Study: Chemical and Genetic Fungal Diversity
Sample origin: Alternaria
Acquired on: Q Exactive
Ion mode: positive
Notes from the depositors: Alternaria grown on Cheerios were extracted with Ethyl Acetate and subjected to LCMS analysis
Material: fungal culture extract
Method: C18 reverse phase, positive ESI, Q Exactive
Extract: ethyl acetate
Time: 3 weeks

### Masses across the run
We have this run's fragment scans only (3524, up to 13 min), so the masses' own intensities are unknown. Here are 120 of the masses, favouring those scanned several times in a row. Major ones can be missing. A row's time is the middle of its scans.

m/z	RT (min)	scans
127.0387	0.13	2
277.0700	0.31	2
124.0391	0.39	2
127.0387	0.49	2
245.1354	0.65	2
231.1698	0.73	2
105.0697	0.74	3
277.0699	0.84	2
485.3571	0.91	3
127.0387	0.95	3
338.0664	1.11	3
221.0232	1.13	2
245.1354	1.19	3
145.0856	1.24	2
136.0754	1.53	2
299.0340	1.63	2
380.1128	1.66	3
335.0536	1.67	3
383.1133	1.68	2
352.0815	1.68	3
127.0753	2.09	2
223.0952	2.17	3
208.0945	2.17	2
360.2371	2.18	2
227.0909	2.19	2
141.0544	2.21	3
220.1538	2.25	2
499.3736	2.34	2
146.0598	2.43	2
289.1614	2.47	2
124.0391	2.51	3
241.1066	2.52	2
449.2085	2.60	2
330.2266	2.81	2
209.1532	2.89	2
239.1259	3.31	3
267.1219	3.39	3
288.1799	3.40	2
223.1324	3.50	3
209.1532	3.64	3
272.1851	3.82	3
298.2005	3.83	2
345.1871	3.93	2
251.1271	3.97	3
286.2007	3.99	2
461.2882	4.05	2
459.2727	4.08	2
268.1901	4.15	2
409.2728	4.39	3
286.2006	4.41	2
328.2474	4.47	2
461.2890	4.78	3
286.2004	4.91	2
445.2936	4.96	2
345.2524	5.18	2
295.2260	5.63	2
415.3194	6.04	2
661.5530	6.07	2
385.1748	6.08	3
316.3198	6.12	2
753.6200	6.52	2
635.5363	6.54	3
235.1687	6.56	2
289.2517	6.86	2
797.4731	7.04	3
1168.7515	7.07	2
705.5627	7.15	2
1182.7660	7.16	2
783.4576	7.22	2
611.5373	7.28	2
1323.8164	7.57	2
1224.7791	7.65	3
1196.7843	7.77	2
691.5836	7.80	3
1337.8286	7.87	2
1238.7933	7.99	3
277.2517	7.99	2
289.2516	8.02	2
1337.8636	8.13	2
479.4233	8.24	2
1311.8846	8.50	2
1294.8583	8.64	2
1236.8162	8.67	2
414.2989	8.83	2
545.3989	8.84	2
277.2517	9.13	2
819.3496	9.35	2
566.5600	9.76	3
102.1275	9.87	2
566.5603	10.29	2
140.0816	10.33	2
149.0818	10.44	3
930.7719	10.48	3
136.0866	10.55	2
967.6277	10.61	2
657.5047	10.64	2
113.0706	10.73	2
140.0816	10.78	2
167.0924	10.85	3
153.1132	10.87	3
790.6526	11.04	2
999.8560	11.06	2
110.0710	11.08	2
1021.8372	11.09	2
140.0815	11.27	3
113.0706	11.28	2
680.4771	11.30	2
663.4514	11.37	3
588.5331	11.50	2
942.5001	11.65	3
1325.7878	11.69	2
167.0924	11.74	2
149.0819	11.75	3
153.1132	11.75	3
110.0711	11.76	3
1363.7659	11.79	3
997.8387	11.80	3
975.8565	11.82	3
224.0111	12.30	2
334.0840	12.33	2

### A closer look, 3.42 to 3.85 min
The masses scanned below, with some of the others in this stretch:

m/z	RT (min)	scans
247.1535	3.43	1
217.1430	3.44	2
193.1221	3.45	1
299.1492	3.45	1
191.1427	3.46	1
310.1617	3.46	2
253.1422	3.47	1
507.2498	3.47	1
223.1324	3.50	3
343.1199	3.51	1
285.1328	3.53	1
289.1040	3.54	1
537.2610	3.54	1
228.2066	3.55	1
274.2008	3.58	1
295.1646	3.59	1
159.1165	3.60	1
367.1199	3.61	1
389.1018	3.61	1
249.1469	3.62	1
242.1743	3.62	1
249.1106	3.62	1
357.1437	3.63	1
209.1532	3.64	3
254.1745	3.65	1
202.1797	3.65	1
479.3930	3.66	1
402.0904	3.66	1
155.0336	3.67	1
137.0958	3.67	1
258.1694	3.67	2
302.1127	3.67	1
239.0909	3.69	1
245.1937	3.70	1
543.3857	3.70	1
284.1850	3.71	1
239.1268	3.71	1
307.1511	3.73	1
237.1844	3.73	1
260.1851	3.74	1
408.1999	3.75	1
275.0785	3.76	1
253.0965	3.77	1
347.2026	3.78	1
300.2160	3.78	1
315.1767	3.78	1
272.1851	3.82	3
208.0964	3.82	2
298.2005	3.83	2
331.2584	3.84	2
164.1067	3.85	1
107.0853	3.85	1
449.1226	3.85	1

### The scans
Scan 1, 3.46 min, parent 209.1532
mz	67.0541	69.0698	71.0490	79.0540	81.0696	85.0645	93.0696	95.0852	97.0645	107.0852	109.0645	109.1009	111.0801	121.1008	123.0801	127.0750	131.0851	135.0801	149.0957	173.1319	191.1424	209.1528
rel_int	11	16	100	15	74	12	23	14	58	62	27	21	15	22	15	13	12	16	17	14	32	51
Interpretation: The ion is C13H21O2+.
Assigned peaks: 67.0541 = C5H7+ | 69.0698 = C5H9+ | 71.0490 = C4H7O+ | 79.0540 = C6H7+ | 81.0696 = C6H9+ | 85.0645 = C5H9O+ | 93.0696 = C7H9+ | 95.0852 = C7H11+ | 97.0645 = C6H9O+ | 107.0852 = C8H11+ | 109.0645 = C7H9O+ | 109.1009 = C8H13+ | 111.0801 = C7H11O+ loss of C6H10O | 123.0801 = C8H11O+ loss of C5H10O | 127.0750 = C7H11O2+ loss of C6H10 | 131.0851 = C10H11+ | 135.0801 = C9H11O+ loss of C4H10O | 149.0957 = C10H13O+ loss of C3H8O | 173.1319 = C13H17+ loss of 2 H2O | 191.1424 = C13H19O+ loss of H2O | 209.1528 = precursor

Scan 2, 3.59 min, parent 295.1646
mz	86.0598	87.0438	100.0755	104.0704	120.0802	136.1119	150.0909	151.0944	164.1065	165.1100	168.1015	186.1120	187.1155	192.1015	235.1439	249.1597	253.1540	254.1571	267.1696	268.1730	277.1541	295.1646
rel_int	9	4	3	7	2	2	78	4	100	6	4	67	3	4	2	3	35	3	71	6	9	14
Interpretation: Ion C15H23N2O4+, likely [M+H]+ of C15H22N2O4; structure open.
Assigned peaks: 86.0598 = C4H8NO+ | 87.0438 = C4H7O2+ | 104.0704 = C4H10NO2+ | 150.0909 = C9H12NO+ | 164.1065 = C10H14NO+ | 168.1015 = C9H14NO2+ | 186.1120 = C9H16NO3+ | 192.1015 = C11H14NO2+ | 253.1540 = C13H21N2O3+ loss of C2H2O | 267.1696 = C14H23N2O3+ loss of CO | 277.1541 = C15H21N2O3+ loss of H2O | 295.1646 = precursor

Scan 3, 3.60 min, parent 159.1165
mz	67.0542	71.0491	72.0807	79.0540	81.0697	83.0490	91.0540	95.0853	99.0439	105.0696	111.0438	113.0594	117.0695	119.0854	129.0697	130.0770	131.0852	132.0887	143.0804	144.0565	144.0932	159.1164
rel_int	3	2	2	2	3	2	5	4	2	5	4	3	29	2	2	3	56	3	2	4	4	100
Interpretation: The ion is C12H15+.
Assigned peaks: 67.0542 = C5H7+ loss of C7H8 | 81.0697 = C6H9+ loss of C6H6 | 91.0540 = C7H7+ loss of C5H8 | 95.0853 = C7H11+ loss of C5H4 | 105.0696 = C8H9+ loss of C4H6 | 117.0695 = C9H9+ loss of C3H6 | 129.0697 = C10H9+ loss of C2H6 | 131.0852 = C10H11+ loss of C2H4 | 159.1164 = precursor

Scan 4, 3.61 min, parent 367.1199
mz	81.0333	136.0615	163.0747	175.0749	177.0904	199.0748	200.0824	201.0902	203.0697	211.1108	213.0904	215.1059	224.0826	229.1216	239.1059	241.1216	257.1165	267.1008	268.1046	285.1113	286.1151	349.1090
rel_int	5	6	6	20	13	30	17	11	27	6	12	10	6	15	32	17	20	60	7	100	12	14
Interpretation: Ion C18H23O6S+, likely [M+H]+ of C18H22O6S; structure open.
Assigned peaks: 81.0333 = C5H5O+ | 163.0747 = C10H11O2+ | 175.0749 = C11H11O2+ | 177.0904 = C11H13O2+ | 199.0748 = C13H11O2+ | 200.0824 = C13H12O2+• | 201.0902 = C13H13O2+ | 203.0697 = C12H11O3+ | 211.1108 = C15H15O+ | 213.0904 = C14H13O2+ | 215.1059 = C14H15O2+ | 229.1216 = C15H17O2+ | 239.1059 = C16H15O2+ | 241.1216 = C16H17O2+ | 257.1165 = C16H17O3+ | 267.1008 = C17H15O3+ | 285.1113 = C17H17O4+ | 349.1090 = C18H21O5S+ loss of H2O

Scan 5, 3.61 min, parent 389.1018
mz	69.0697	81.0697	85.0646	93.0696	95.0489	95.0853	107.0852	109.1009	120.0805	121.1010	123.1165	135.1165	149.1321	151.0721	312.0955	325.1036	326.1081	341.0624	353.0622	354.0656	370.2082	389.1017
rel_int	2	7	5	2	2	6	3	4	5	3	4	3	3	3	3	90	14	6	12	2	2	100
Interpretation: Elutes with scan 4, and together they fit one molecule, C18H22O6S, as [M+H]+ there and [M+Na]+ here. The ion is then C18H22NaO6S+.
Assigned peaks: 81.0697 = C6H9+ | 85.0646 = C5H9O+ | 95.0853 = C7H11+ | 109.1009 = C8H13+ | 325.1036 = C17H18NaO5+ loss of CH4OS | 389.1017 = precursor

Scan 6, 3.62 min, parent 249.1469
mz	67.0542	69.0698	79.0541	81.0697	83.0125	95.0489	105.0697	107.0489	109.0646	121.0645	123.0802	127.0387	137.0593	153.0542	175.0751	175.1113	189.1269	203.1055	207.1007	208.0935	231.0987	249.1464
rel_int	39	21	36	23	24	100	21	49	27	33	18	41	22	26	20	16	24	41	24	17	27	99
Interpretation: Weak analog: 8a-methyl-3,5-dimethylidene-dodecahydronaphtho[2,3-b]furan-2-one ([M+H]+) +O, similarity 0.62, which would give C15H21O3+. Ranked ion formulas (unconfirmed): C15H21O3+, score 0.88. Assuming C15H21O3+: assigned product ions: 207.1007 C12H15O3+, 203.1055 C13H15O2+, 189.1269 C13H17O+, 175.1113 C12H15O+, 175.0751 C11H11O2+, 153.0542 C8H9O3+, 137.0593 C8H9O2+, 127.0387 C6H7O3+, 123.0802 C8H11O+, 121.0645 C8H9O+, 109.0646 C7H9O+, 107.0489 C7H7O+, 105.0697 C8H9+, 95.0489 C6H7O+, 83.0125 C4H3O2+, 81.0697 C6H9+, 79.0541 C6H7+, 69.0698 C5H9+, 67.0542 C5H7+. Precursor loses C3H6 to 207.1007, C2H6O to 203.1055, C2H4O2 to 189.1269.

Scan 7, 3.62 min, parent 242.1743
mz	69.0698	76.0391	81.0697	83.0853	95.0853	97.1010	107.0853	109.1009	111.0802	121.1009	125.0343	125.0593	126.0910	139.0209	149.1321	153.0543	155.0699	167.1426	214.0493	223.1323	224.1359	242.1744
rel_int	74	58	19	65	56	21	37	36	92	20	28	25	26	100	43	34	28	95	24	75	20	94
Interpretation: Ion C13H24NO3+, likely [M+H]+ of C13H23NO3; structure open.
Assigned peaks: 69.0698 = C5H9+ | 76.0391 = C2H6NO2+ | 81.0697 = C6H9+ | 83.0853 = C6H11+ | 95.0853 = C7H11+ | 97.1010 = C7H13+ | 107.0853 = C8H11+ | 109.1009 = C8H13+ | 111.0802 = C7H11O+ | 125.0593 = C7H9O2+ | 126.0910 = C7H12NO+ | 149.1321 = C11H17+ loss of C2H7NO3 | 155.0699 = C8H11O3+ loss of C5H13N | 167.1426 = C11H19O+ loss of C2H5NO2 | 242.1744 = precursor

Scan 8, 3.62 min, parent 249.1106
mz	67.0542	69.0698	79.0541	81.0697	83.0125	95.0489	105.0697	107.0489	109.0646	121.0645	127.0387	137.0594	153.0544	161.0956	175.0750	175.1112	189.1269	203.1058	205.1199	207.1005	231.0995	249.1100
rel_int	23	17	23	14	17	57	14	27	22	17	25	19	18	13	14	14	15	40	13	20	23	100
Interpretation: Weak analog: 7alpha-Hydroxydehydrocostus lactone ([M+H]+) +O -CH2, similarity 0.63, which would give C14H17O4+. Ranked ion formulas (unconfirmed): C14H17O4+, score 0.88. The first would be C14H16O4 as [M+H]+. Assuming C14H17O4+: assigned ions: 207.1005 C12H15O3+, 203.1058 C13H15O2+, 175.1112 C12H15O+, 175.0750 C11H11O2+, 161.0956 C11H13O+, 153.0544 C8H9O3+, 137.0594 C8H9O2+, 127.0387 C6H7O3+, 121.0645 C8H9O+, 109.0646 C7H9O+, 107.0489 C7H7O+, 105.0697 C8H9+, 95.0489 C6H7O+, 83.0125 C4H3O2+, 81.0697 C6H9+, 79.0541 C6H7+, 69.0698 C5H9+, 67.0542 C5H7+. Precursor loses H2O to 231.0995, C2H2O to 207.1005, CH2O2 to 203.1058, C2H2O3 to 175.1112.

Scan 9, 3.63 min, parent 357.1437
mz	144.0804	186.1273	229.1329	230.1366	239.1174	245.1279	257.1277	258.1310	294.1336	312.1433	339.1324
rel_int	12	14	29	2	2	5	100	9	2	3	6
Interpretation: Ion formula probably C19H21N2O5+. Another ion of the same compound would help confirm this.
Assigned peaks: 144.0804 = C10H10N+ | 186.1273 = C13H16N+ | 229.1329 = C14H17N2O+ | 245.1279 = C14H17N2O2+ | 257.1277 = C15H17N2O2+ | 339.1324 = C19H19N2O4+ loss of H2O

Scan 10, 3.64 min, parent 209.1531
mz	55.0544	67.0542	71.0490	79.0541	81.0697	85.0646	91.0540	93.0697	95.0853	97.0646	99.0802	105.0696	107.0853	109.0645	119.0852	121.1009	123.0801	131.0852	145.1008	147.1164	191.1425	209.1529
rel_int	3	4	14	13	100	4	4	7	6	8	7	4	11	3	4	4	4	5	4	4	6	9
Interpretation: The ion is C13H21O2+.
Assigned peaks: 71.0490 = C4H7O+ | 79.0541 = C6H7+ | 81.0697 = C6H9+ | 93.0697 = C7H9+ | 95.0853 = C7H11+ | 97.0646 = C6H9O+ | 99.0802 = C6H11O+ | 105.0696 = C8H9+ | 107.0853 = C8H11+ | 131.0852 = C10H11+ | 191.1425 = C13H19O+ loss of H2O | 209.1529 = precursor

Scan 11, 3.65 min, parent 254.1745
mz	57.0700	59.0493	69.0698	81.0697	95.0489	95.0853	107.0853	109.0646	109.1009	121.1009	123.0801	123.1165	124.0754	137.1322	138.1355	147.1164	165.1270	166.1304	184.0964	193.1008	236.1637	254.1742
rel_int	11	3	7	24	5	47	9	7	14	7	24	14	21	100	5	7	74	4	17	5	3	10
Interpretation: The ion is C14H24NO3+.
Assigned peaks: 57.0700 = C4H9+ | 69.0698 = C5H9+ | 81.0697 = C6H9+ | 95.0489 = C6H7O+ | 95.0853 = C7H11+ | 107.0853 = C8H11+ | 109.0646 = C7H9O+ | 109.1009 = C8H13+ | 123.0801 = C8H11O+ | 124.0754 = C7H10NO+ | 137.1322 = C10H17+ | 147.1164 = C11H15+ | 165.1270 = C11H17O+ loss of C3H7NO2 | 184.0964 = C9H14NO3+ loss of C5H10 | 254.1742 = precursor

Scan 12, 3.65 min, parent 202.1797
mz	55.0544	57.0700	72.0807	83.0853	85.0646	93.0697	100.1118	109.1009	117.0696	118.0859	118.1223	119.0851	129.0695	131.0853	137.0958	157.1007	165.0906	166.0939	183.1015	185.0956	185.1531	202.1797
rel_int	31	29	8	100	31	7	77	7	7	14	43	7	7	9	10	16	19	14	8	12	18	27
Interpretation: Ion C11H24NO2+, likely [M+H]+ of C11H23NO2; structure open. Likely class: Fatty Acyls.
Assigned peaks: 55.0544 = C4H7+ | 57.0700 = C4H9+ | 72.0807 = C4H10N+ | 83.0853 = C6H11+ | 85.0646 = C5H9O+ | 93.0697 = C7H9+ | 100.1118 = C6H14N+ | 109.1009 = C8H13+ | 118.0859 = C5H12NO2+ loss of C6H12 | 118.1223 = C6H16NO+ loss of C5H8O | 185.1531 = C11H21O2+ loss of NH3 | 202.1797 = precursor

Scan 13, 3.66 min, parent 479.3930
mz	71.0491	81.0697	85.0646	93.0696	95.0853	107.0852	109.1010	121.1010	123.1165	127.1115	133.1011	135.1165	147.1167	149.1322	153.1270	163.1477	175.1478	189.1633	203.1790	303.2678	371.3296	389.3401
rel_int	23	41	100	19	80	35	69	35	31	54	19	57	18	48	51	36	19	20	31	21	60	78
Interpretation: Ranked ion formulas (unconfirmed): C26H55O7+, score 0.53. The first would be C26H54O7 as [M+H]+. Assuming C26H55O7+: assigned product ions: 389.3401 C26H45O2+, 203.1790 C15H23+, 189.1633 C14H21+, 175.1478 C13H19+, 163.1477 C12H19+, 153.1270 C10H17O+, 149.1322 C11H17+, 147.1167 C11H15+, 135.1165 C10H15+, 133.1011 C10H13+, 127.1115 C8H15O+, 109.1010 C8H13+, 107.0852 C8H11+, 95.0853 C7H11+, 93.0696 C7H9+, 85.0646 C5H9O+, 81.0697 C6H9+, 71.0491 C4H7O+.

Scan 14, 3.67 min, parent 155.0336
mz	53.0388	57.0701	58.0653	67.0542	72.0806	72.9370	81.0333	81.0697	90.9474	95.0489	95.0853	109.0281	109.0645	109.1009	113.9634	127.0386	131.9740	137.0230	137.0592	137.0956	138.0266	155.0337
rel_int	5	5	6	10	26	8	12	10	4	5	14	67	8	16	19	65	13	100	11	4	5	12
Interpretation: Ion C7H7O4+, likely [M+H]+ of C7H6O4; structure open.
Assigned peaks: 53.0388 = C4H5+ | 67.0542 = C5H7+ loss of C2O4 | 81.0333 = C5H5O+ loss of C2H2O3 | 109.0281 = C6H5O2+ loss of CH2O2 | 127.0386 = C6H7O3+ loss of CO | 137.0230 = C7H5O3+ loss of H2O | 155.0337 = precursor

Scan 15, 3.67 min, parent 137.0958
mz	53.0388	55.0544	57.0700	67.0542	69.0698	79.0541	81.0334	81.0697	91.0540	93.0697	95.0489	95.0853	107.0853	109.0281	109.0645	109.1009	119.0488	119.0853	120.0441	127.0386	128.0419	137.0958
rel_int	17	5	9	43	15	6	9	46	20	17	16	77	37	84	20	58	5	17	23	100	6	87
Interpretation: The ion is C9H13O+.
Assigned peaks: 53.0388 = C4H5+ loss of C5H8O | 55.0544 = C4H7+ loss of C5H6O | 57.0700 = C4H9+ loss of C5H4O | 67.0542 = C5H7+ loss of C4H6O | 69.0698 = C5H9+ loss of C4H4O | 79.0541 = C6H7+ loss of C3H6O | 81.0334 = C5H5O+ loss of C4H8 | 81.0697 = C6H9+ loss of C3H4O | 91.0540 = C7H7+ loss of C2H6O | 93.0697 = C7H9+ loss of C2H4O | 95.0489 = C6H7O+ loss of C3H6 | 95.0853 = C7H11+ loss of C2H2O | 107.0853 = C8H11+ loss of CH2O | 109.0645 = C7H9O+ loss of C2H4 | 109.1009 = C8H13+ loss of CO | 119.0853 = C9H11+ loss of H2O | 137.0958 = precursor

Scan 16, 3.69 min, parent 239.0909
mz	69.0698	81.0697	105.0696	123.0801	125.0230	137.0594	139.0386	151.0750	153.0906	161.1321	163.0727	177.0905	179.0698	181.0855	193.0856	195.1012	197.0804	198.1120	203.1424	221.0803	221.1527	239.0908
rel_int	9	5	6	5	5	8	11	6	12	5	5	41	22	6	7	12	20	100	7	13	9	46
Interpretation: The ion is C12H15O5+. A better scan would help confirm this.
Assigned peaks: 69.0698 = C5H9+ | 81.0697 = C6H9+ | 105.0696 = C8H9+ | 123.0801 = C8H11O+ | 125.0230 = C6H5O3+ | 137.0594 = C8H9O2+ | 139.0386 = C7H7O3+ | 151.0750 = C9H11O2+ loss of C3H4O3 | 153.0906 = C9H13O2+ loss of C3H2O3 | 177.0905 = C11H13O2+ loss of CH2O3 | 179.0698 = C10H11O3+ loss of C2H4O2 | 181.0855 = C10H13O3+ loss of C2H2O2 | 193.0856 = C11H13O3+ loss of CH2O2 | 195.1012 = C11H15O3+ loss of CO2 | 197.0804 = C10H13O4+ loss of C2H2O | 221.0803 = C12H13O4+ loss of H2O | 239.0908 = precursor

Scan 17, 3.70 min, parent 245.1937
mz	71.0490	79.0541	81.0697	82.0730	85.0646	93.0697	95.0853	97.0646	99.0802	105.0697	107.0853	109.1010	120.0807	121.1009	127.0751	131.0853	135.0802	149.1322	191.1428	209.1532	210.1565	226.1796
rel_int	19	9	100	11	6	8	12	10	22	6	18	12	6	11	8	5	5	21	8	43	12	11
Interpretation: Ion formula probably C13H26NO3+. What was isolated is the M+1 isotope of that ion.

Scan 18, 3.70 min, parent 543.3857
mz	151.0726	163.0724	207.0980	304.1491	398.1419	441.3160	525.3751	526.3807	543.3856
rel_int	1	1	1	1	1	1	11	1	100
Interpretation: Ion formula probably C28H56NaO8+.
Assigned peaks: 151.0726 = C7H12NaO2+ | 441.3160 = C23H46NaO6+ | 525.3751 = C28H54NaO7+ loss of H2O | 543.3856 = precursor

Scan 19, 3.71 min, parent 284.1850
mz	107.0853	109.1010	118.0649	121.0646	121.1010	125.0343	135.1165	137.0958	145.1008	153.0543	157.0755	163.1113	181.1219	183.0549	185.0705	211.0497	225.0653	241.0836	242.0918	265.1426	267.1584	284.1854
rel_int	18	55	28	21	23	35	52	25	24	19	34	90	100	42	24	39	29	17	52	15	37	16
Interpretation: The ion is C15H26NO4+.
Assigned peaks: 107.0853 = C8H11+ | 109.1010 = C8H13+ | 121.0646 = C8H9O+ | 135.1165 = C10H15+ | 137.0958 = C9H13O+ | 145.1008 = C11H13+ | 153.0543 = C8H9O3+ | 163.1113 = C11H15O+ | 181.1219 = C11H17O2+ | 267.1584 = C15H23O4+ loss of NH3 | 284.1854 = precursor

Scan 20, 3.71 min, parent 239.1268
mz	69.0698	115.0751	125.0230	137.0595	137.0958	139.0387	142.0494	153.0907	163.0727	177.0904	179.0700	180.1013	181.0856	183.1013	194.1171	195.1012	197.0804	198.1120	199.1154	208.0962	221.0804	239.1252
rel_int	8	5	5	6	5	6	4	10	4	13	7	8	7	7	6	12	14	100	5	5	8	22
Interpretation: The ion is C13H19O4+. A better scan would help confirm this.

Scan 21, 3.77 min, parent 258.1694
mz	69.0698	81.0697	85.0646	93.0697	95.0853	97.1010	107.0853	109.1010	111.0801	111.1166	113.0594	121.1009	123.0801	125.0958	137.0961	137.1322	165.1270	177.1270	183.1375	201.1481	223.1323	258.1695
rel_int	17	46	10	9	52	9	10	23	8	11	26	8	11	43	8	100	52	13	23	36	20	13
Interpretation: The ion is C13H24NO4+.
Assigned peaks: 69.0698 = C5H9+ | 81.0697 = C6H9+ | 85.0646 = C5H9O+ | 93.0697 = C7H9+ | 95.0853 = C7H11+ | 97.1010 = C7H13+ | 107.0853 = C8H11+ | 109.1010 = C8H13+ | 111.0801 = C7H11O+ | 111.1166 = C8H15+ | 113.0594 = C6H9O2+ | 123.0801 = C8H11O+ | 125.0958 = C8H13O+ | 137.0961 = C9H13O+ | 137.1322 = C10H17+ | 165.1270 = C11H17O+ loss of C2H7NO3 | 177.1270 = C12H17O+ | 183.1375 = C11H19O2+ loss of C2H5NO2 | 201.1481 = C11H21O3+ loss of C2H3NO | 223.1323 = C13H19O3+ loss of H2O + NH3 | 258.1695 = precursor

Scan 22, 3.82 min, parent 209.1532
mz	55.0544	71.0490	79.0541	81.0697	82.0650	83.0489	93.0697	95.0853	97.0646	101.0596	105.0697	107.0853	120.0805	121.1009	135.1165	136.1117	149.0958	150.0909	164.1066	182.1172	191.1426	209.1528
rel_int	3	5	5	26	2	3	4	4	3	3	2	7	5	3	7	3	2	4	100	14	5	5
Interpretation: The ion is C13H21O2+. Some main peaks are unassigned, so the spectrum may be mixed.

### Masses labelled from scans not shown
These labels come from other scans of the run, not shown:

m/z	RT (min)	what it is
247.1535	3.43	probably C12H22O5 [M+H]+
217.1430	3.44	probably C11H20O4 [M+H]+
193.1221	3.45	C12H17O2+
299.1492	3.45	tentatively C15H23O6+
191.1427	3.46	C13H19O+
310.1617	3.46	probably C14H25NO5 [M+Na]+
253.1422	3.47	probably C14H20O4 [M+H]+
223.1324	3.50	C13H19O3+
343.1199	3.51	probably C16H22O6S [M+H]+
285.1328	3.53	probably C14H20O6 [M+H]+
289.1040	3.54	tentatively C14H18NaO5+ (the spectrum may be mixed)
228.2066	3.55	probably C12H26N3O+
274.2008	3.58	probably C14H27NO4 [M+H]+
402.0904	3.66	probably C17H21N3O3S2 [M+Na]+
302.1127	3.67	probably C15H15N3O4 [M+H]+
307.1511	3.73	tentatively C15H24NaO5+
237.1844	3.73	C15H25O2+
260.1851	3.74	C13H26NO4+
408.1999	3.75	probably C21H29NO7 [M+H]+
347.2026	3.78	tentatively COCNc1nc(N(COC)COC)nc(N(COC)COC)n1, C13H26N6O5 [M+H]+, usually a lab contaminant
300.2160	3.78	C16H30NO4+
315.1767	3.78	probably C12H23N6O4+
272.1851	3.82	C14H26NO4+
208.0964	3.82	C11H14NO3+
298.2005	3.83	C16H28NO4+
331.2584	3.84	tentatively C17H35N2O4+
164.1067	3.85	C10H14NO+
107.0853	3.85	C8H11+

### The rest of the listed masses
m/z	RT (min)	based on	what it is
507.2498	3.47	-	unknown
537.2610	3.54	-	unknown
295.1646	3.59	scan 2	probably C15H22N2O4 [M+H]+
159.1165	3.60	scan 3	C12H15+
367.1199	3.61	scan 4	probably C18H22O6S [M+H]+
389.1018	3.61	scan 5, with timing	probably [M+Na]+ of the molecule that gives 367.1199 (C18H22O6S)
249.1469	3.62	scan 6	unknown
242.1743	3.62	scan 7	probably C13H23NO3 [M+H]+
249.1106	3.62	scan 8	unknown
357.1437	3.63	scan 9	tentatively C19H21N2O5+
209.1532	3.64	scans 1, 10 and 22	C13H21O2+
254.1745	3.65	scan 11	C14H24NO3+
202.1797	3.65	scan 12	probably C11H23NO2 [M+H]+
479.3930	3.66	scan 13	unknown
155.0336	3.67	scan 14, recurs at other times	probably C7H6O4 [M+H]+ (perhaps background, or a peak's tail)
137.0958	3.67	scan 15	C9H13O+
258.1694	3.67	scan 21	C13H24NO4+
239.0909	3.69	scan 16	probably C12H15O5+
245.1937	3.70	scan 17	perhaps an isotope peak of C13H26NO3+
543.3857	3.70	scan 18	tentatively C28H56NaO8+
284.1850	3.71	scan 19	C15H26NO4+
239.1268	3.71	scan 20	probably C13H19O4+
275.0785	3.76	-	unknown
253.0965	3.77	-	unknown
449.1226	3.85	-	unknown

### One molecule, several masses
- At 3.61 min, 2 masses probably come from one molecule, C18H22O6S: 367.1199 [M+H]+ and 389.1018 [M+Na]+.